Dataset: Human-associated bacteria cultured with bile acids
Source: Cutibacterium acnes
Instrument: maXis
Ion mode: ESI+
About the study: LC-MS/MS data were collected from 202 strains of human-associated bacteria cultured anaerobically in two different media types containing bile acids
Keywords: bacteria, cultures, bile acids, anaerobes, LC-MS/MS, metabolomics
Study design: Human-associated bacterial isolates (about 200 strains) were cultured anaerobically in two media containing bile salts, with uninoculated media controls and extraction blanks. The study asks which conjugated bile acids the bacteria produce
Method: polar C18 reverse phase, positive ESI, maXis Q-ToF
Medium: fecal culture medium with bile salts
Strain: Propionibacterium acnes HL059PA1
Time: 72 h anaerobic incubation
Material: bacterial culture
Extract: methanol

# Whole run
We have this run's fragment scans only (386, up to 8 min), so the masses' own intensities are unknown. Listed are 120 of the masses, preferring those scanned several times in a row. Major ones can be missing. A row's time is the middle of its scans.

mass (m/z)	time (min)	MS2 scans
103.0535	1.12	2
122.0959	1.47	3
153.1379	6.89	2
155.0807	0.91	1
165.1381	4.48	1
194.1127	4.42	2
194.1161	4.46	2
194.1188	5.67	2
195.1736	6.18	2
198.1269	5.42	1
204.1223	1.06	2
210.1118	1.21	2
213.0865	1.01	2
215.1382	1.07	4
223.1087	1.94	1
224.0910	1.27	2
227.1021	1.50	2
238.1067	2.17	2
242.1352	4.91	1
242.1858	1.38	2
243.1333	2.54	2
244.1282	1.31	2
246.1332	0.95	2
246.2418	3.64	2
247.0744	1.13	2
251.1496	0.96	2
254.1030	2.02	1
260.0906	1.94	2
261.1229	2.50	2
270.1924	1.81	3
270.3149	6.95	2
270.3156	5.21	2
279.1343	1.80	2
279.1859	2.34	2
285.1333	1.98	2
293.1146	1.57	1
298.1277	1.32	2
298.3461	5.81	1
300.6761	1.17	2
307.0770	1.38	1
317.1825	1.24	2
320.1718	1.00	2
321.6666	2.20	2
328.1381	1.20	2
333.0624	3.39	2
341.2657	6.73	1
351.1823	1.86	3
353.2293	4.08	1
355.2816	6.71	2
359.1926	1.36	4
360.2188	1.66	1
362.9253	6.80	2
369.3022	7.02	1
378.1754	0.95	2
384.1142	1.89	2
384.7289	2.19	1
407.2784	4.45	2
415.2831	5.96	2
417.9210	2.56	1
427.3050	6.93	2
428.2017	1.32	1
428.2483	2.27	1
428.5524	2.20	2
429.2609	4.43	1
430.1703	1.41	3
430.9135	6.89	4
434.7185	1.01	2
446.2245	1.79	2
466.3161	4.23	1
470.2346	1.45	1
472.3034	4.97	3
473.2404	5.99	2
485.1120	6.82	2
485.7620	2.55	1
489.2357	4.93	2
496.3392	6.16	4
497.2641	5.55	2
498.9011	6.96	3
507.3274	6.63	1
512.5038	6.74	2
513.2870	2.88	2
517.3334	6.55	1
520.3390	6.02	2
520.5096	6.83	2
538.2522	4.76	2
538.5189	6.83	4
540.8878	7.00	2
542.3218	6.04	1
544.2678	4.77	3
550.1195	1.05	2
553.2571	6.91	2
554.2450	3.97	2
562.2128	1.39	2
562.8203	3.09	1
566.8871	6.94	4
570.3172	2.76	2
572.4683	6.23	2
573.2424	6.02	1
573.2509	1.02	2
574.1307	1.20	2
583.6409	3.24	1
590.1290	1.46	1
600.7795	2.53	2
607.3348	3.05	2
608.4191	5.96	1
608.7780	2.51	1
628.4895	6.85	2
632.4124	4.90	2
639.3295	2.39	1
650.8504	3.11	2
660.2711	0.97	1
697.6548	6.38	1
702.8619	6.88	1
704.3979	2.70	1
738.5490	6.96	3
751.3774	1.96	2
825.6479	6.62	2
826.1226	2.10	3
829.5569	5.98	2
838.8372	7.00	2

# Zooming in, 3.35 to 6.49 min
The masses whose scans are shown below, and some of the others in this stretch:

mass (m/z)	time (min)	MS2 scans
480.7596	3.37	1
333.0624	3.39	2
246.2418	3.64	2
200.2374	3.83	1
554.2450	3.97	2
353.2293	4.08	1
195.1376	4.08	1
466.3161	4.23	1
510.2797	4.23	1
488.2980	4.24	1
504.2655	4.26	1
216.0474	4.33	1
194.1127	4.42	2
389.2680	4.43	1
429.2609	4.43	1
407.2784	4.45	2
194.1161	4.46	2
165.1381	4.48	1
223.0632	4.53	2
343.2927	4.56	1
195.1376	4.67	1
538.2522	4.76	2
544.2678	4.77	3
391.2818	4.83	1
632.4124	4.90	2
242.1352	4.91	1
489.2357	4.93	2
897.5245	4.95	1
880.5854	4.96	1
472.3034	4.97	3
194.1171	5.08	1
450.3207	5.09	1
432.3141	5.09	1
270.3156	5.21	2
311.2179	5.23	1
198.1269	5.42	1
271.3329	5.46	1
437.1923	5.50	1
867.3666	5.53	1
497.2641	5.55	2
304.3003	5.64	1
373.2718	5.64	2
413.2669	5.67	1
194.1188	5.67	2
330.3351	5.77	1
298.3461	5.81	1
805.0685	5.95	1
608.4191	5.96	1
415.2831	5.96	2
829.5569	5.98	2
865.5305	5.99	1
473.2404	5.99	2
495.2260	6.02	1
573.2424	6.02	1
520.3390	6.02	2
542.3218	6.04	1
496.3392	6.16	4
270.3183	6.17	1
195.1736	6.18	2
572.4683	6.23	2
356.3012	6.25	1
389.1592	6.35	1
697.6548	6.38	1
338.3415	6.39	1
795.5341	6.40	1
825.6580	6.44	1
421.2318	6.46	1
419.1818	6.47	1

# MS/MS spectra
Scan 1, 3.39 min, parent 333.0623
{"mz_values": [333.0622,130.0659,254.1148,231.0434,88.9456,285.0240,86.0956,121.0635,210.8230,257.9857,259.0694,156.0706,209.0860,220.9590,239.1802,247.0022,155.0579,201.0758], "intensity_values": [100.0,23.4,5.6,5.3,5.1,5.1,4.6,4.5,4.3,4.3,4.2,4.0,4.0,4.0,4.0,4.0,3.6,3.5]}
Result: Likely Sulfadimethoxine, COc1cc(NS(=O)(=O)c2ccc(N)cc2)nc(OC)n1 or a close isomer (C12H14N4O4S, [M+Na]+). This ion alone may not settle the call. Estimated probability 0.80.
Peaks:
- 121.0635: C6H7N3+•
- 130.0659: C9H8N+
- 155.0579: C8H8N2Na+
- 209.0860: C9H13N4S+
- 231.0434: C8H11N2O4S+
- 259.0694: C11H12N2NaO4+ loss of CH2N2S
- 333.0622: precursor

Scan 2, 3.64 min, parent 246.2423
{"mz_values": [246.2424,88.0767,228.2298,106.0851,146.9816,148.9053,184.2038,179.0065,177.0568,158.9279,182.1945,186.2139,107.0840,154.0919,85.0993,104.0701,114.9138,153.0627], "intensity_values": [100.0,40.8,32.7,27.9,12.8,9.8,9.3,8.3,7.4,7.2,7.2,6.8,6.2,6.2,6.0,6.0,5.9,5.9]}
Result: Ion formula probably C14H32NO2+.

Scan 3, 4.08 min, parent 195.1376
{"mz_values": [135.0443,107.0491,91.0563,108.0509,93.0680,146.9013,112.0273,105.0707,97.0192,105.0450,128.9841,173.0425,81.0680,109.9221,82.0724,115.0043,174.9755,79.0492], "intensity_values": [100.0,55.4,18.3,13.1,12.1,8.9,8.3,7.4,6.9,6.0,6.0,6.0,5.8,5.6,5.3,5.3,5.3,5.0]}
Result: Composition C12H19O2+; not identified further. This scan alone may not settle the call. Some main peaks are unassigned, so the spectrum may be mixed.

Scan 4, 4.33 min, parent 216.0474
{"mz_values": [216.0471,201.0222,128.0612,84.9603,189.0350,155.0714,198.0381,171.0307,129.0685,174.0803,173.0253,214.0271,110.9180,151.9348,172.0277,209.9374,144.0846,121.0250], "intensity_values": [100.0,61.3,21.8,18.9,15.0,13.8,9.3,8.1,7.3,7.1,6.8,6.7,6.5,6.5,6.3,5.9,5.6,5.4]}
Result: Ion formula probably C12H10NOS+.

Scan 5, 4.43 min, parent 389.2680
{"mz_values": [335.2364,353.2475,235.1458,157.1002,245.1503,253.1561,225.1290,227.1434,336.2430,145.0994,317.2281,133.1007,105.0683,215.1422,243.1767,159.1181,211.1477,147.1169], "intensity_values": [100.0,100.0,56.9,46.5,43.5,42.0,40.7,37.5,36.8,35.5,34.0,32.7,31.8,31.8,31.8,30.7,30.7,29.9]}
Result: Ion C24H37O4+, likely [M+H]+ of C24H36O4; structure open.

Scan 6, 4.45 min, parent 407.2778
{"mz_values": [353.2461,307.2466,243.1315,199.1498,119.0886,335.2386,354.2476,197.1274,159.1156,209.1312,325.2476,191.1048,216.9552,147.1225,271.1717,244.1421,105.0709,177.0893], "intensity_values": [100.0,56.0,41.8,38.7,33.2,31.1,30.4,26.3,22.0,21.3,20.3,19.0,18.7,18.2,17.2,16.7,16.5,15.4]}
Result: Ion formula probably C24H39O5+. Some main peaks are unassigned, so the spectrum may be mixed.

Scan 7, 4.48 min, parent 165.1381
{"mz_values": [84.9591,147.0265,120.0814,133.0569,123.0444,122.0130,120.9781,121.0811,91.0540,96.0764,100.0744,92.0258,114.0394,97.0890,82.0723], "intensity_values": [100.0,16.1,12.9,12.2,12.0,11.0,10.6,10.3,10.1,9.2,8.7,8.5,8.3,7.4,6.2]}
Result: Precursor loses C2H7N to 120.0814. Low-mass fragments fit 120.0814 C8H10N+, 91.0540 C7H7+.

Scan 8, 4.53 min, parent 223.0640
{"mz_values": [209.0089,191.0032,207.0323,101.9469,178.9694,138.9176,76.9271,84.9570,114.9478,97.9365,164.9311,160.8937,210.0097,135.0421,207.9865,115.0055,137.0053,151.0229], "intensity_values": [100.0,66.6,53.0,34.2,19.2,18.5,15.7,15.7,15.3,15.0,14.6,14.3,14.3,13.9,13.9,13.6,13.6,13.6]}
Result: Ion formula probably C9H19S3+. This scan alone may not settle the call. Some main peaks are unassigned, so the spectrum may be mixed.

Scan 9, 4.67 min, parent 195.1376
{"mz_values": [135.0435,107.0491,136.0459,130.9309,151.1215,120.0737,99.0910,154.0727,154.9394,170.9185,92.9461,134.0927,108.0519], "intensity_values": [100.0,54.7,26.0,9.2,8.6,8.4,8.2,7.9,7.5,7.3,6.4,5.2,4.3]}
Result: Ion formula probably C12H19O2+. This scan alone may not settle the call. Some main peaks are unassigned, so the spectrum may be mixed.

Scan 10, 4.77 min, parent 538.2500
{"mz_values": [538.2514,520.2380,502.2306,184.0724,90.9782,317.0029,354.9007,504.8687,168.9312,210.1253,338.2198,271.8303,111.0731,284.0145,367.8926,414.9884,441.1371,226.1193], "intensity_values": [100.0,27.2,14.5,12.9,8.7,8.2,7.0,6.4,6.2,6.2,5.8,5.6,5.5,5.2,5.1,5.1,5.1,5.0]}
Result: Candidate ion formulas, none certain: C30H34F2N3O4+ 0.13. Precursor loses H2O to 520.2380, 2 H2O to 502.2306.

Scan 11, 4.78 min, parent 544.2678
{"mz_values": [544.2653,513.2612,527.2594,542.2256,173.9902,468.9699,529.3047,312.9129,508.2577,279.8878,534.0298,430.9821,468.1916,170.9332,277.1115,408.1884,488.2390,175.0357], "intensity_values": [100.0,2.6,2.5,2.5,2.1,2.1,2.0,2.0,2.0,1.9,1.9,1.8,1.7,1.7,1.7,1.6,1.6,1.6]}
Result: Ion formula probably C31H39NNaO6+. This scan alone may not settle the call.

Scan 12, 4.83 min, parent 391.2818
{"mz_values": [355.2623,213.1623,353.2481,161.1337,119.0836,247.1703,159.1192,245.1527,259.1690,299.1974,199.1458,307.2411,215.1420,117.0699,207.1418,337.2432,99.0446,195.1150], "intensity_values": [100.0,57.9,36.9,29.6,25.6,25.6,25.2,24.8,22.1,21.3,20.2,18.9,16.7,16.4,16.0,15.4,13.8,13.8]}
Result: Composition C24H39O4+; not identified further. This scan alone may not settle the call.

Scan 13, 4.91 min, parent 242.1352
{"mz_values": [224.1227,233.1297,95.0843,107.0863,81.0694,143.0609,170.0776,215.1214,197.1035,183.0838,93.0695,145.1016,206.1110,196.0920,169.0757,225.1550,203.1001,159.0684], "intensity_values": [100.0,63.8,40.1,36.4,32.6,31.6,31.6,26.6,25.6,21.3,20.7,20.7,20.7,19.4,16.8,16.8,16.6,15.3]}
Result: Not annotated.

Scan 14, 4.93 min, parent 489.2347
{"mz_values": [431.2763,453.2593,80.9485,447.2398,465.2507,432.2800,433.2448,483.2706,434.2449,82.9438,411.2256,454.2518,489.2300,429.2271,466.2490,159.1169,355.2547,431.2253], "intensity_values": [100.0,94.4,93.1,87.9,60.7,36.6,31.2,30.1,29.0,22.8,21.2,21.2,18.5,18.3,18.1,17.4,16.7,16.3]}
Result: Precursor loses HCl to 453.2593. Low-mass fragments fit 159.1169 C12H15+.

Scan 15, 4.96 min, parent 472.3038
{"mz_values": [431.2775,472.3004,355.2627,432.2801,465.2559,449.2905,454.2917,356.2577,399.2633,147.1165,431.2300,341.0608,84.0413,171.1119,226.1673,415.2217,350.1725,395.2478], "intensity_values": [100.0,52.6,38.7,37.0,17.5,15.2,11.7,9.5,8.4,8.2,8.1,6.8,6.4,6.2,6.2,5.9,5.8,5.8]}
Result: Tentatively glycodeoxycholic acid, CC(CCC(=O)NCC(=O)O)C1CCC2C3CCC4CC(O)CCC4(C)C3CC(O)C12C or a related isomer (C26H43NO5, [M+Na]+). This scan alone may not settle the call. Estimated probability 0.52.
Peaks:
- 84.0413: C2H7NNaO+
- 147.1165: C11H15+
- 454.2917: C26H41NNaO4+ loss of H2O
- 472.3004: precursor
Chance of each structure for C26H43NO5 [M+Na]+:
- glycodeoxycholic acid, CC(CCC(=O)NCC(=O)O)C1CCC2C3CCC4CC(O)CCC4(C)C3CC(O)C12C (0.23)
- CC(CCC(=O)O)C1CCC2C3CCC4CC(OC(=O)CN)CCC4(C)C3CC(O)C12C (0.05)
- none of these (0.72)

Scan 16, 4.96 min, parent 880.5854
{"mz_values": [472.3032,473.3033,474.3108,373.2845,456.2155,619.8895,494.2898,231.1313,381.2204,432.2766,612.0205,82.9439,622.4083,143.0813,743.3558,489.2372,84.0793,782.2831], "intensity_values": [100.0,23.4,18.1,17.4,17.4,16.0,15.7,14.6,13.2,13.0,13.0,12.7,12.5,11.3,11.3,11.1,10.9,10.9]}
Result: Low-mass fragments fit 143.0813 C6H11N2O2+.

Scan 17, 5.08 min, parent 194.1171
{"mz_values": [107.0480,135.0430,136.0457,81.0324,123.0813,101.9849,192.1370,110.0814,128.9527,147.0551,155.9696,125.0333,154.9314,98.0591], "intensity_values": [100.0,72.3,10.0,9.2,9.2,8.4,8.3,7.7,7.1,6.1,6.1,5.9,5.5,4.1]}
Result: Composition C11H16NO2+; not identified further. This scan alone may not settle the call.

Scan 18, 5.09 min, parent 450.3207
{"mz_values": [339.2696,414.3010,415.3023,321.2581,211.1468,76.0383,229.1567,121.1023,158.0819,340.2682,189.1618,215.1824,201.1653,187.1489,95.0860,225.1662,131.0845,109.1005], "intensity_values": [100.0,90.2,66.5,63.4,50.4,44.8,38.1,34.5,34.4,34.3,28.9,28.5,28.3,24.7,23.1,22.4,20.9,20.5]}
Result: Composition C26H44NO5+; not identified further. This scan alone may not settle the call.

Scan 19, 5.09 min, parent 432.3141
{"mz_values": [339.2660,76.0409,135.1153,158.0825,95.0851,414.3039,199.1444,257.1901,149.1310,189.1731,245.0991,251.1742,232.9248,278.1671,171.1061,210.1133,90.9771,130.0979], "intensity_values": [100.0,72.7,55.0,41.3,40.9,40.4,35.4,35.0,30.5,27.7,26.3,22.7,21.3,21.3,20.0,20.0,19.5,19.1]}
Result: Precursor loses H2O to 414.3039. Low-mass fragments fit 95.0851 C7H11+.

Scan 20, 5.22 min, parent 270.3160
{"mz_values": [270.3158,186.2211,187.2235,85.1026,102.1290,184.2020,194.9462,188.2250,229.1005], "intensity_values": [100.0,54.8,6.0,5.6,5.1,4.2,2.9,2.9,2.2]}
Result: Composition C18H40N+; not identified further. Estimated probability 0.90. Class: Organonitrogen compounds. This scan alone may not settle the call.
Peaks:
- 186.2211: C12H28N+ loss of C6H12
- 270.3158: precursor

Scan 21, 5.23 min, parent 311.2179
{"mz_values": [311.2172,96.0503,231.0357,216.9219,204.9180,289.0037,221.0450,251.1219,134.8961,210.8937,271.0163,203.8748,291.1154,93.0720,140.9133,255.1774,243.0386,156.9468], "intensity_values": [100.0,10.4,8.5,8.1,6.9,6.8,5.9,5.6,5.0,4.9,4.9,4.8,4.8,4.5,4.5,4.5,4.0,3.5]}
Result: Ion formula probably C16H32NaO4+. This ion alone may not settle the call.

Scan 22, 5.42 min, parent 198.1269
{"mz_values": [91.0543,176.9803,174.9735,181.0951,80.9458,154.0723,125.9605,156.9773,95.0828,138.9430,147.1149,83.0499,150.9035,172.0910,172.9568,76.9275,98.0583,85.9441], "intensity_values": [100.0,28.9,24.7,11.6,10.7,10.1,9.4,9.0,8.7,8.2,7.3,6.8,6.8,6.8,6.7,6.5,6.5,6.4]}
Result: Low-mass fragments fit 91.0543 C7H7+. Possible markers: 91.0543 (benzyl or tropylium).

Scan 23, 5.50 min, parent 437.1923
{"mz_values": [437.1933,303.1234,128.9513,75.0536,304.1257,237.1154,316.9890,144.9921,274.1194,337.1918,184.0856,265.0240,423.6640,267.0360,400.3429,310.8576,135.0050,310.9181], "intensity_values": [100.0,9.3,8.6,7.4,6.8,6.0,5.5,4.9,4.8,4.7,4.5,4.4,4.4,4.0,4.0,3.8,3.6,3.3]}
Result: Ion formula probably C24H30NaO6+. This scan alone may not settle the call.

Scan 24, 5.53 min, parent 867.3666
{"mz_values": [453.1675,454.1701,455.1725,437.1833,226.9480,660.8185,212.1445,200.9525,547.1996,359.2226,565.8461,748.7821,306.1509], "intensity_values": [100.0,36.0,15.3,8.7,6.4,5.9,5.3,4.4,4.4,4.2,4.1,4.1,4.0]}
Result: Ion formula probably C42H52N8NaO11+. Estimated probability 0.54.
Peaks:
- 212.1445: C15H18N+

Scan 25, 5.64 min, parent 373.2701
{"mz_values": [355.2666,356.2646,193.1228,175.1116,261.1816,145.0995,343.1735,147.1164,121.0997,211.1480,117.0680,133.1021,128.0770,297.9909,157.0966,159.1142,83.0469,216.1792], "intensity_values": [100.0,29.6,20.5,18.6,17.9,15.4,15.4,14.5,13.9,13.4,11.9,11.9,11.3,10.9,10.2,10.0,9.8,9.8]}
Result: Ion formula probably C19H37N2O5+. This scan alone may not settle the call. Some main peaks are unassigned, so the spectrum may be mixed.

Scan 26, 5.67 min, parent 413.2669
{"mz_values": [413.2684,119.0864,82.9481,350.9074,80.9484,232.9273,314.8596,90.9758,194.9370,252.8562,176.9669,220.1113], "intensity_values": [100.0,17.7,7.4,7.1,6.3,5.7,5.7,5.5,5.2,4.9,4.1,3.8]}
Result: Ion formula probably C24H38NaO4+. This scan alone may not settle the call.

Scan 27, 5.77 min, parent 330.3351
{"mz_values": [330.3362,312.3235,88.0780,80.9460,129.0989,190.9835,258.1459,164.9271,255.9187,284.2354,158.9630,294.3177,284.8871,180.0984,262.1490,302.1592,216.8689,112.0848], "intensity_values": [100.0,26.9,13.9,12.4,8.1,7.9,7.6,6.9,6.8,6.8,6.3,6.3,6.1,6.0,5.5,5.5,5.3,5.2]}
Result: Composition C20H44NO2+; not identified further. This scan alone may not settle the call.

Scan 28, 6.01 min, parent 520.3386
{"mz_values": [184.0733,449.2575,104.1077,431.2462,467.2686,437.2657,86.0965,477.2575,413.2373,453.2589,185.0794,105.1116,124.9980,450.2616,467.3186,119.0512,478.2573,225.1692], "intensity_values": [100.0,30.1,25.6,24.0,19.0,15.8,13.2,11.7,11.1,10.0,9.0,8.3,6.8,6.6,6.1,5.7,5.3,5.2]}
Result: lysophosphatidylcholine; LPC 18:2; C26H50NO7P; [M+H]+. Double-bond position and branching are not determined.
Peaks:
- 86.0965: C5H12N+
- 104.1077: C5H14NO+
- 184.0733: C5H15NO4P+
- 437.2657: C21H42O7P+ loss of C5H9N

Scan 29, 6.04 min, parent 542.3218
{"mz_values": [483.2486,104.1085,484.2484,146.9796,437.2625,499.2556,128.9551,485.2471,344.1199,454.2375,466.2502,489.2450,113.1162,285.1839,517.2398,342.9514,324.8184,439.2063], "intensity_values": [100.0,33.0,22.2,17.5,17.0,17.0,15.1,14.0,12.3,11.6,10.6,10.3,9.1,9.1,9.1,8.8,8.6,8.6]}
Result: Elutes with scan 28, and the two masses fit one molecule, C26H50NO7P, as [M+H]+ there and [M+Na]+ here. A weak lead: LPC 18:2, C26H50NO7P, [M+Na]+.

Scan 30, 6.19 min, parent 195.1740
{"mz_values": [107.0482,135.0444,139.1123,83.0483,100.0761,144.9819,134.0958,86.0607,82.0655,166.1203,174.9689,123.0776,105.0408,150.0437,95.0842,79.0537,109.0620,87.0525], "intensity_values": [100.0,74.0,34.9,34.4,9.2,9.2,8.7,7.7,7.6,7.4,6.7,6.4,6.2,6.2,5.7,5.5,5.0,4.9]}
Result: Ion C13H23O+, likely [M+H]+ of C13H22O; structure open.

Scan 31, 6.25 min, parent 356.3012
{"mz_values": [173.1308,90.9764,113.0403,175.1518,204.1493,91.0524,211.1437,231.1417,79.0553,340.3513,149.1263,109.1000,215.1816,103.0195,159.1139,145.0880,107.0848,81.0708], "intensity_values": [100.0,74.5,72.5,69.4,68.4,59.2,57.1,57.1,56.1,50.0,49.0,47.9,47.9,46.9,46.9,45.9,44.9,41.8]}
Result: Low-mass fragments fit 107.0848 C8H11+, 81.0708 C6H9+.

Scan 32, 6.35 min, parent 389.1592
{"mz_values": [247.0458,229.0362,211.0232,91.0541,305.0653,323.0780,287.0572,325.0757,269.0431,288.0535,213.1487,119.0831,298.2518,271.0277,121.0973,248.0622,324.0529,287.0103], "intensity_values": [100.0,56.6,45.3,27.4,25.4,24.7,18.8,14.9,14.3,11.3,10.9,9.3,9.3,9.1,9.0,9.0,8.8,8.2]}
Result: Candidate ion formulas, none certain: C20H23F2N4S+ 0.89. Top candidate: [M+H]+ of C20H22F2N4S. If C20H23F2N4S+: assigned product ions: 305.0653 C14H11F2N4S+, 247.0458 C11H8FN4S+, 229.0362 C8H7F2N4S+, 91.0541 C7H7+.

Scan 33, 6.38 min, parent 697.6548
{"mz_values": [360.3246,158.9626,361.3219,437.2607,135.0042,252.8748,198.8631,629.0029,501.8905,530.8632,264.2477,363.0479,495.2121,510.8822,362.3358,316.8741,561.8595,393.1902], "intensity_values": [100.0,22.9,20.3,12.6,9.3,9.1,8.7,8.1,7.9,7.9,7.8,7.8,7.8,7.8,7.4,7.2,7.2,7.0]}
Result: Ion formula probably C44H86N2NaO2+. This scan alone may not settle the call. Estimated probability 0.90.
Peaks:
- 361.3219: C23H41N2O+

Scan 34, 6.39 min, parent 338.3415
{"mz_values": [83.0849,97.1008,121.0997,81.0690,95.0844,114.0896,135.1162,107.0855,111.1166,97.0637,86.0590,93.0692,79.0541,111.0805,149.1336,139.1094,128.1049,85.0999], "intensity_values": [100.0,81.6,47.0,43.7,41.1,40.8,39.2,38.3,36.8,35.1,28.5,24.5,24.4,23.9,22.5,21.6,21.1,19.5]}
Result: Ion C22H44NO+, likely [M+H]+ of C22H43NO; structure open. Estimated probability 0.96.
Peaks:
- 79.0541: C6H7+
- 81.0690: C6H9+
- 83.0849: C6H11+
- 93.0692: C7H9+
- 97.1008: C7H13+
- 107.0855: C8H11+
- 111.0805: C7H11O+
- 111.1166: C8H15+
- 135.1162: C10H15+

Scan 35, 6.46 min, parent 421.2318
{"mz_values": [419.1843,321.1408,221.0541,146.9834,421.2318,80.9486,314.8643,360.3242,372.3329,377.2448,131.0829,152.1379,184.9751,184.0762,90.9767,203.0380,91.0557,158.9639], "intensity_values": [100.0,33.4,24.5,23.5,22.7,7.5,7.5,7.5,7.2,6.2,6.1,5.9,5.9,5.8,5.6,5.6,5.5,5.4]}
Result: Composition C18H39NaO7P+; not identified further. This scan alone may not settle the call.

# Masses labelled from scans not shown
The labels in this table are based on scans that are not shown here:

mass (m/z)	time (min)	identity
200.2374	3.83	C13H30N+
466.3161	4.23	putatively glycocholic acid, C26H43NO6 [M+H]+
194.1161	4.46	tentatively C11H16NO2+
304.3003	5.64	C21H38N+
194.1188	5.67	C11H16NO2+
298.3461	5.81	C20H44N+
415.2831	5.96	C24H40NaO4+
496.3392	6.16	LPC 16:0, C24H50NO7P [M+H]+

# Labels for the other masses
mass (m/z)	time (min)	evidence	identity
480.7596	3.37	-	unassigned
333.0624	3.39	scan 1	likely Sulfadimethoxine or an isomer, C12H14N4O4S [M+Na]+, often an added standard
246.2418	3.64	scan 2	tentatively C14H32NO2+
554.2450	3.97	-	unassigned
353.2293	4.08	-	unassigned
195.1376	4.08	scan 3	probably C12H19O2+ (the spectrum may be mixed)
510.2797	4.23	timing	probably [M+2Na-H]+ of the molecule that gives 466.3161 (putatively glycocholic acid)
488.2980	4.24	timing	probably [M+Na]+ of the molecule that gives 466.3161 (putatively glycocholic acid)
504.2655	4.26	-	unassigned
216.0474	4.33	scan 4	tentatively C12H10NOS+
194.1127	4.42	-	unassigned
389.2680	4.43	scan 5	probably C24H36O4 [M+H]+
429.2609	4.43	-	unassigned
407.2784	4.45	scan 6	tentatively C24H39O5+ (the spectrum may be mixed)
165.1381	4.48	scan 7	unassigned
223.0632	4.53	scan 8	tentatively C9H19S3+ (the spectrum may be mixed)
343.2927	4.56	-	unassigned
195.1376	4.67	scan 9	tentatively C12H19O2+ (the spectrum may be mixed)
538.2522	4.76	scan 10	unassigned
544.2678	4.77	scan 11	tentatively C31H39NNaO6+
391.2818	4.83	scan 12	probably C24H39O4+
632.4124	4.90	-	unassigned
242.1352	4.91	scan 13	unassigned
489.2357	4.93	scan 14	unassigned
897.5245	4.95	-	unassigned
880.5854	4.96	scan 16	unassigned
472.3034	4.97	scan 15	tentatively glycodeoxycholic acid or an isomer, C26H43NO5 [M+Na]+
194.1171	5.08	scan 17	probably C11H16NO2+
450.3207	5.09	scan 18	probably C26H44NO5+
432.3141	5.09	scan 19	unassigned
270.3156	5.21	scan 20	probably C18H40N+
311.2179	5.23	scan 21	tentatively C16H32NaO4+
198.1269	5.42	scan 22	unassigned
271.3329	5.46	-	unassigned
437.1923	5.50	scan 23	tentatively C24H30NaO6+
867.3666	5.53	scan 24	tentatively C42H52N8NaO11+
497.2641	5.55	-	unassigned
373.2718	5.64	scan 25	tentatively C19H37N2O5+ (the spectrum may be mixed)
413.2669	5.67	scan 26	tentatively C24H38NaO4+
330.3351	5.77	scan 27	probably C20H44NO2+
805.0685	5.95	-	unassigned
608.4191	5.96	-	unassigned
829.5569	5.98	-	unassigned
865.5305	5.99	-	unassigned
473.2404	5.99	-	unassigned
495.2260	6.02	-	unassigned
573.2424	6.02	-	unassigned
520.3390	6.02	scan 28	LPC 18:2, C26H50NO7P [M+H]+
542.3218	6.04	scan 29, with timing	probably [M+Na]+ of the molecule that gives 520.3390 (LPC 18:2)
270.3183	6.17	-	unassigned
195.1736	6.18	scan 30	probably C13H22O [M+H]+
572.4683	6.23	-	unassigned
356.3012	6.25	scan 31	unassigned
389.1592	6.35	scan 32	unassigned
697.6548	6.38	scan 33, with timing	probably [2M+Na]+ of the molecule that gives 338.3415 (C22H43NO)
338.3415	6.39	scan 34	probably C22H43NO [M+H]+
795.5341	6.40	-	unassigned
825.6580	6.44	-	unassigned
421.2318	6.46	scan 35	probably C18H39NaO7P+
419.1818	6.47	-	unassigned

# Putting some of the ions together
- At 4.23 min, 3 masses probably come from one molecule, putatively glycocholic acid (C26H43NO6): 466.3161 [M+H]+, 488.2980 [M+Na]+ and 510.2797 [M+2Na-H]+.
- At 6.02 min, 2 masses probably come from one molecule, LPC 18:2 (C26H50NO7P): 520.3390 [M+H]+ and 542.3218 [M+Na]+.
- At 6.39 min, 2 masses probably come from one molecule, C22H43NO: 338.3415 [M+H]+ and 697.6548 [2M+Na]+.